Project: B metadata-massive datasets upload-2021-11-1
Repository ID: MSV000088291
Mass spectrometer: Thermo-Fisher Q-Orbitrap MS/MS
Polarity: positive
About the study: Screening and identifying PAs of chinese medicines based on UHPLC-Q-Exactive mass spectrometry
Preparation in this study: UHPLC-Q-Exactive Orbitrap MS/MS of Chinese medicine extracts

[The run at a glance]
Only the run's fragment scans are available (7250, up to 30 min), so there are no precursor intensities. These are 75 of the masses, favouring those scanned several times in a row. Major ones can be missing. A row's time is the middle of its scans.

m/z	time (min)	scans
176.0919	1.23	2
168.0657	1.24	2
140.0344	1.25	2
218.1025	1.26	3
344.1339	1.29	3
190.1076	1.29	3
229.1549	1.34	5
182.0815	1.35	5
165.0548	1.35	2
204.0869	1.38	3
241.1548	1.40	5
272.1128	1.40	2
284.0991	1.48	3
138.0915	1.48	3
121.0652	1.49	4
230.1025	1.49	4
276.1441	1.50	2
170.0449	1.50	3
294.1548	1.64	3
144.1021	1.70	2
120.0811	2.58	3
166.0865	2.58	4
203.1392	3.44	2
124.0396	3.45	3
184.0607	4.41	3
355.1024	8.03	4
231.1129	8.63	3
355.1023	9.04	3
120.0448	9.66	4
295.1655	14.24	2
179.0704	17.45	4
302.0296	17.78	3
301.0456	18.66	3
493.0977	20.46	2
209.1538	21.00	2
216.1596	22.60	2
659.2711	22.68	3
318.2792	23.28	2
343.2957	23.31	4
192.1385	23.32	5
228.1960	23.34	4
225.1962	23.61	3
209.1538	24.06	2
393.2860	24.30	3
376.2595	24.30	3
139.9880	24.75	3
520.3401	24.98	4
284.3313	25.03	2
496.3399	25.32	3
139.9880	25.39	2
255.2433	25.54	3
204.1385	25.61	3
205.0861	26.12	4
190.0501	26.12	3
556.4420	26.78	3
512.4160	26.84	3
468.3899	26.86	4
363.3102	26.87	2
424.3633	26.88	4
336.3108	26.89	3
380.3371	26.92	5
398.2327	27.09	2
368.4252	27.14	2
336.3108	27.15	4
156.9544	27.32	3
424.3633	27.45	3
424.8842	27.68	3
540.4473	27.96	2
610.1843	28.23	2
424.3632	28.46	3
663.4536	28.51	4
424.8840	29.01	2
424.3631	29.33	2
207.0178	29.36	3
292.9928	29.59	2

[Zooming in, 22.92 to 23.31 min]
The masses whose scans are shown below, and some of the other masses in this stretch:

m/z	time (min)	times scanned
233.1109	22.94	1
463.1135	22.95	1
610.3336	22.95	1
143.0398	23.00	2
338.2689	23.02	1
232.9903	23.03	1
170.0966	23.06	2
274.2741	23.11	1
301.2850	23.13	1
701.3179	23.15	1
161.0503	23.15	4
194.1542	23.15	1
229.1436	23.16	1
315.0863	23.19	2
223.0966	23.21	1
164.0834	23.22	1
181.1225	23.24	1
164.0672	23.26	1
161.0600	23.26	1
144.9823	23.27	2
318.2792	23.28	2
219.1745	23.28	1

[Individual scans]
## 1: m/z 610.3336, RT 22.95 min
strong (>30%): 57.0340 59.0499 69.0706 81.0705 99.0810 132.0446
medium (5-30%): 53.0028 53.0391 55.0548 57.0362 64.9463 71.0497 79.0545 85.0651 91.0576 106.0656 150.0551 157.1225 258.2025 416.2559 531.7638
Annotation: Fragments with one fitting formula: 157.1225 C9H17O2+, 150.0551 C8H8NO2+, 106.0656 C7H8N+, 99.0810 C6H11O+, 85.0651 C5H9O+, 81.0705 C6H9+, 79.0545 C6H7+, 71.0497 C4H7O+, 57.0340 C3H5O+, 55.0548 C4H7+, 53.0391 C4H5+.

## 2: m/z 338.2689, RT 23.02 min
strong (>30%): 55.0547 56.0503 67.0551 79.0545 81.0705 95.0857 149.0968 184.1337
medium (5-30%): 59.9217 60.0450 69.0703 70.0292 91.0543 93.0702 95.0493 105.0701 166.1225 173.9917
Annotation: Ion formula C20H36NO3+; adduct and structure open. Estimated probability 1.00.
Annotated peaks:
55.0547: C4H7+
56.0503: C3H6N+
60.0450: C2H6NO+
67.0551: C5H7+
69.0703: C5H9+
70.0292: C3H4NO+
79.0545: C6H7+
81.0705: C6H9+
91.0543: C7H7+
93.0702: C7H9+
95.0493: C6H7O+
95.0857: C7H11+
105.0701: C8H9+
149.0968: C10H13O+
166.1225: C10H16NO+
184.1337: C10H18NO2+
Possible structures for C20H35NO3 [M+H]+ (probability):
2-acetamidooctadeca-9,12-dienoic acid, CCCCCC=CCC=CCCCCCCC(NC(C)=O)C(=O)O: 0.33
[(2S,3R,11E)-2-acetamidohexadeca-11,15-dien-3-yl] acetate, C=CCCC=CCCCCCCCC(OC(C)=O)C(C)NC(C)=O: 0.10
none of these: 0.57

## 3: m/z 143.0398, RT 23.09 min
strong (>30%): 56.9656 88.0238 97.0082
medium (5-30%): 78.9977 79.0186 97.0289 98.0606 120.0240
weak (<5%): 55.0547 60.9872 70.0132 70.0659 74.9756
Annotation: Fragments with one fitting formula: 98.0606 C5H8NO+.

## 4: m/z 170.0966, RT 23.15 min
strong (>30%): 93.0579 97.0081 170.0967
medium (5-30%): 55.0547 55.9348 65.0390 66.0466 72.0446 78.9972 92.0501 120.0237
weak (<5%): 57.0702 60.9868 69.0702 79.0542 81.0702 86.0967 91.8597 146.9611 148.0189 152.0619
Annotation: Ion formula C12H12N+; adduct and structure open. Estimated probability 0.97. Class: Benzene and substituted derivatives.
Annotated peaks:
55.0547: C4H7+
65.0390: C5H5+
92.0501: C6H6N+
93.0579: C6H7N+•
170.0967: C12H12N+ (precursor)

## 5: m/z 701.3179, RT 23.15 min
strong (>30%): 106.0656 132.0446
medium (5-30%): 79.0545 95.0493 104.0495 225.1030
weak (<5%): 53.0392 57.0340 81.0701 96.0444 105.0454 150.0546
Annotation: Fragments with one fitting formula: 106.0656 C7H8N+, 104.0495 C7H6N+, 95.0493 C6H7O+, 79.0545 C6H7+.

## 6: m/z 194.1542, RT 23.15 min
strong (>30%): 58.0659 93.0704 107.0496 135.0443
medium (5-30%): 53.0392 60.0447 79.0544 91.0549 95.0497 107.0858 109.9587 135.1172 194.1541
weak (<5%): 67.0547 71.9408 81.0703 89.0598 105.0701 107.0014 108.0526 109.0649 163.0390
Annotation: Ion formula C12H20NO+; adduct and structure open. Estimated probability 0.97.
Annotated peaks:
53.0392: C4H5+
58.0659: C3H8N+
60.0447: C2H6NO+
79.0544: C6H7+
91.0549: C7H7+
93.0704: C7H9+
95.0497: C6H7O+
107.0496: C7H7O+
107.0858: C8H11+
135.1172: C10H15+
194.1541: C12H20NO+ (precursor)

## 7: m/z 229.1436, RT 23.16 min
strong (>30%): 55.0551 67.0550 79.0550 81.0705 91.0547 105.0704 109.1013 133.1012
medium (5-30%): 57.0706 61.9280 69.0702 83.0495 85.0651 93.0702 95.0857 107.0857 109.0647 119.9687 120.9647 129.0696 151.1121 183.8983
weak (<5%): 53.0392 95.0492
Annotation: C12H21O4+; most likely C12H20O4 as [M+H]+. No structure assigned. Estimated probability 0.92.
Annotated peaks:
53.0392: C4H5+
55.0551: C4H7+
57.0706: C4H9+
67.0550: C5H7+
69.0702: C5H9+
79.0550: C6H7+
81.0705: C6H9+
83.0495: C5H7O+
85.0651: C5H9O+
91.0547: C7H7+
93.0702: C7H9+
95.0492: C6H7O+
95.0857: C7H11+
105.0704: C8H9+
107.0857: C8H11+
109.0647: C7H9O+
109.1013: C8H13+
129.0696: C10H9+
133.1012: C10H13+
151.1121: C10H15O+

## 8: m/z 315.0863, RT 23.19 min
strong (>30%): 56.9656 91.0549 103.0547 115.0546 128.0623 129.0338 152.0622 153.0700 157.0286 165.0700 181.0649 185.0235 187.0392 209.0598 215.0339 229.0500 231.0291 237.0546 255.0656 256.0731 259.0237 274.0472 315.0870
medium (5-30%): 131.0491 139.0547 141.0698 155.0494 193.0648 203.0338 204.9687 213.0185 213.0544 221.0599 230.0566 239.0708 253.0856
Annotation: C17H15O6+; most likely C17H14O6 as [M+H]+. No structure assigned. Estimated probability 0.82.
Annotated peaks:
91.0549: C7H7+
103.0547: C8H7+
115.0546: C9H7+
128.0623: C10H8+•
129.0338: C9H5O+
131.0491: C9H7O+
139.0547: C11H7+
141.0698: C11H9+
152.0622: C12H8+•
153.0700: C12H9+
155.0494: C11H7O+
165.0700: C13H9+
181.0649: C13H9O+
187.0392: C11H7O3+
193.0648: C14H9O+
203.0338: C11H7O4+
209.0598: C14H9O2+
213.0544: C13H9O3+
215.0339: C12H7O4+
221.0599: C15H9O2+
229.0500: C13H9O4+
231.0291: C12H7O5+
237.0546: C15H9O3+
239.0708: C15H11O3+
253.0856: C16H13O3+
255.0656: C15H11O4+
256.0731: C15H12O4+•
259.0237: C13H7O6+
274.0472: C14H10O6+•
315.0870: C17H15O6+ (precursor)

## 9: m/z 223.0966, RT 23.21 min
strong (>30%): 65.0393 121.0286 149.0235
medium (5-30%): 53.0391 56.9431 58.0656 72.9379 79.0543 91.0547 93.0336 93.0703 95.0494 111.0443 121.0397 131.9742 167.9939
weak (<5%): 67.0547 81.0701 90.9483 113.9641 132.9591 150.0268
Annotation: C12H15O4+; most likely C12H14O4 as [M+H]+. No structure assigned. Estimated probability 0.98. Class: Benzene and substituted derivatives.
Annotated peaks:
53.0391: C4H5+
65.0393: C5H5+
79.0543: C6H7+
91.0547: C7H7+
93.0336: C6H5O+
93.0703: C7H9+
95.0494: C6H7O+
111.0443: C6H7O2+
121.0286: C7H5O2+
149.0235: C8H5O3+
Possible structures for C12H14O4 [M+H]+ (probability):
Diethyl phthalate, CCOC(=O)c1ccccc1C(=O)OCC: 0.26
Monobutyl phthalate, CCCCOC(=O)c1ccccc1C(=O)O: 0.06
none of these: 0.68

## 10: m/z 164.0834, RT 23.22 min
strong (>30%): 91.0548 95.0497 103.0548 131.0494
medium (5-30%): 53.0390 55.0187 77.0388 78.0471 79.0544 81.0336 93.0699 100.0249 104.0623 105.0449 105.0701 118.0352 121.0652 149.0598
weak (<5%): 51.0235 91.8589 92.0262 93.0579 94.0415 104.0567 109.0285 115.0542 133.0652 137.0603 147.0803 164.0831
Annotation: Losses from the precursor: C2H4O2 to 104.0623. Fragments with one fitting formula: 121.0652 C8H9O+, 105.0701 C8H9+, 105.0449 C6H5N2+, 103.0548 C8H7+, 95.0497 C6H7O+, 93.0699 C7H9+, 91.0548 C7H7+, 81.0336 C5H5O+, 79.0544 C6H7+, 77.0388 C6H5+, 53.0390 C4H5+.

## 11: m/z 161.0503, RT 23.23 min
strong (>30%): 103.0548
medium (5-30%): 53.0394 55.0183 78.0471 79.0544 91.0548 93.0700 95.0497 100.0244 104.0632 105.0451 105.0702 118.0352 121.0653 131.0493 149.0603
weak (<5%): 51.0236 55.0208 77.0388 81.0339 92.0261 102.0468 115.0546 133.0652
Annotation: Unknown.

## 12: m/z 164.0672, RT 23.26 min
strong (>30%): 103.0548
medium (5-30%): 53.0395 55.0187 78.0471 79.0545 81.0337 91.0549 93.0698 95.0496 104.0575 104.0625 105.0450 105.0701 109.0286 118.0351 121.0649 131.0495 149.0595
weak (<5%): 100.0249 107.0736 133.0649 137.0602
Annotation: Fragments with one fitting formula: 105.0701 C8H9+, 103.0548 C8H7+, 95.0496 C6H7O+, 93.0698 C7H9+, 91.0549 C7H7+, 81.0337 C5H5O+, 79.0545 C6H7+.

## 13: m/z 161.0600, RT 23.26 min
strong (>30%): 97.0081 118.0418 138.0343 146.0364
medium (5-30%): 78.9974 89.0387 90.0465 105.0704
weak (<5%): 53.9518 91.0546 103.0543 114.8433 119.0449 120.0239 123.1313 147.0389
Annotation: C10H9O2+; most likely C10H8O2 as [M+H]+. No structure assigned. Estimated probability 0.88.
Annotated peaks:
89.0387: C7H5+
90.0465: C7H6+•
103.0543: C8H7+
105.0704: C8H9+
118.0418: C8H6O+•
146.0364: C9H6O2+•
Possible structures (probability):
2-Methoxycinnamic acid, COc1ccccc1C=CC(=O)O as [M+H-H2O]+: 0.09
2-(4-methoxyphenyl)cycloprop-2-en-1-one, COc1ccc(-c2cc2=O)cc1 as [M+H]+: 0.04
CCc1c2oc3c(cccc13)O2 as [M+H]+: 0.04
none of these: 0.83

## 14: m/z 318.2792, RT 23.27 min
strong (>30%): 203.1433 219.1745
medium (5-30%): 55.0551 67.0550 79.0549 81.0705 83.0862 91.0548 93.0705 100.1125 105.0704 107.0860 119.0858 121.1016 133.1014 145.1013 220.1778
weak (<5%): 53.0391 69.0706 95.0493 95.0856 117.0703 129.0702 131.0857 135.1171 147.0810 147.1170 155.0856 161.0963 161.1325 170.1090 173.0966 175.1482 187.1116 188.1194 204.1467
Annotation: Ion formula C21H36NO+; adduct and structure open. Estimated probability 1.00. Class: Benzene and substituted derivatives.
Annotated peaks:
55.0551: C4H7+
67.0550: C5H7+
79.0549: C6H7+
81.0705: C6H9+
83.0862: C6H11+
91.0548: C7H7+
93.0705: C7H9+
100.1125: C6H14N+
105.0704: C8H9+
107.0860: C8H11+
117.0703: C9H9+
119.0858: C9H11+
121.1016: C9H13+
131.0857: C10H11+
133.1014: C10H13+
145.1013: C11H13+
161.1325: C12H17+
203.1433: C14H19O+
219.1745: C15H23O+

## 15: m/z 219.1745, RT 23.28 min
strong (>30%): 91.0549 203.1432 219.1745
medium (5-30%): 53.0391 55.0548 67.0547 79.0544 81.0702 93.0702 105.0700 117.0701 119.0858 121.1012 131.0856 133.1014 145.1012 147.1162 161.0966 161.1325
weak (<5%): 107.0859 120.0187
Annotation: Ion formula C15H23O+; adduct and structure open. Estimated probability 1.00.
Annotated peaks:
53.0391: C4H5+
55.0548: C4H7+
67.0547: C5H7+
79.0544: C6H7+
81.0702: C6H9+
91.0549: C7H7+
93.0702: C7H9+
105.0700: C8H9+
107.0859: C8H11+
117.0701: C9H9+
119.0858: C9H11+
121.1012: C9H13+
131.0856: C10H11+
133.1014: C10H13+
145.1012: C11H13+
147.1162: C11H15+
161.0966: C11H13O+
161.1325: C12H17+
203.1432: C14H19O+
219.1745: C15H23O+ (precursor)

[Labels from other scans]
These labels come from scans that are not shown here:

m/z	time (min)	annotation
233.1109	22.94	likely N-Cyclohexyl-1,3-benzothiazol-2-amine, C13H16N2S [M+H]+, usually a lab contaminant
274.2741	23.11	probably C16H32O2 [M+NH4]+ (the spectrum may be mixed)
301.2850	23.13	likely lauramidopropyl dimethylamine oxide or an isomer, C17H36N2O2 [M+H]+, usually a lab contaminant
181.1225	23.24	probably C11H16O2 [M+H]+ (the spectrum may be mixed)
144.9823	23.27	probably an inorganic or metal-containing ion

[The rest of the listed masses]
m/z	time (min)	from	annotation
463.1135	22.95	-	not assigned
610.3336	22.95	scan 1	not assigned
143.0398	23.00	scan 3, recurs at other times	not assigned (perhaps background, or a peak's tail)
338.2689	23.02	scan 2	C20H36NO3+
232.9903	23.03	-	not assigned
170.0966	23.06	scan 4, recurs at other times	C12H12N+ (perhaps background, or a peak's tail)
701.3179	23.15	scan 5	not assigned
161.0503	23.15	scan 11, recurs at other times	not assigned (perhaps background, or a peak's tail)
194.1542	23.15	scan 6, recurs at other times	C12H20NO+ (perhaps background, or a peak's tail)
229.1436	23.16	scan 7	probably C12H20O4 [M+H]+
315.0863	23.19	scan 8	probably C17H14O6 [M+H]+
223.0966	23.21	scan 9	probably C12H14O4 [M+H]+
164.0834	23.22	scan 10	not assigned
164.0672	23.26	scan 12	not assigned
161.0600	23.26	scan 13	probably C10H8O2 [M+H]+
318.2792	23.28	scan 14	C21H36NO+
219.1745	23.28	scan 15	C15H23O+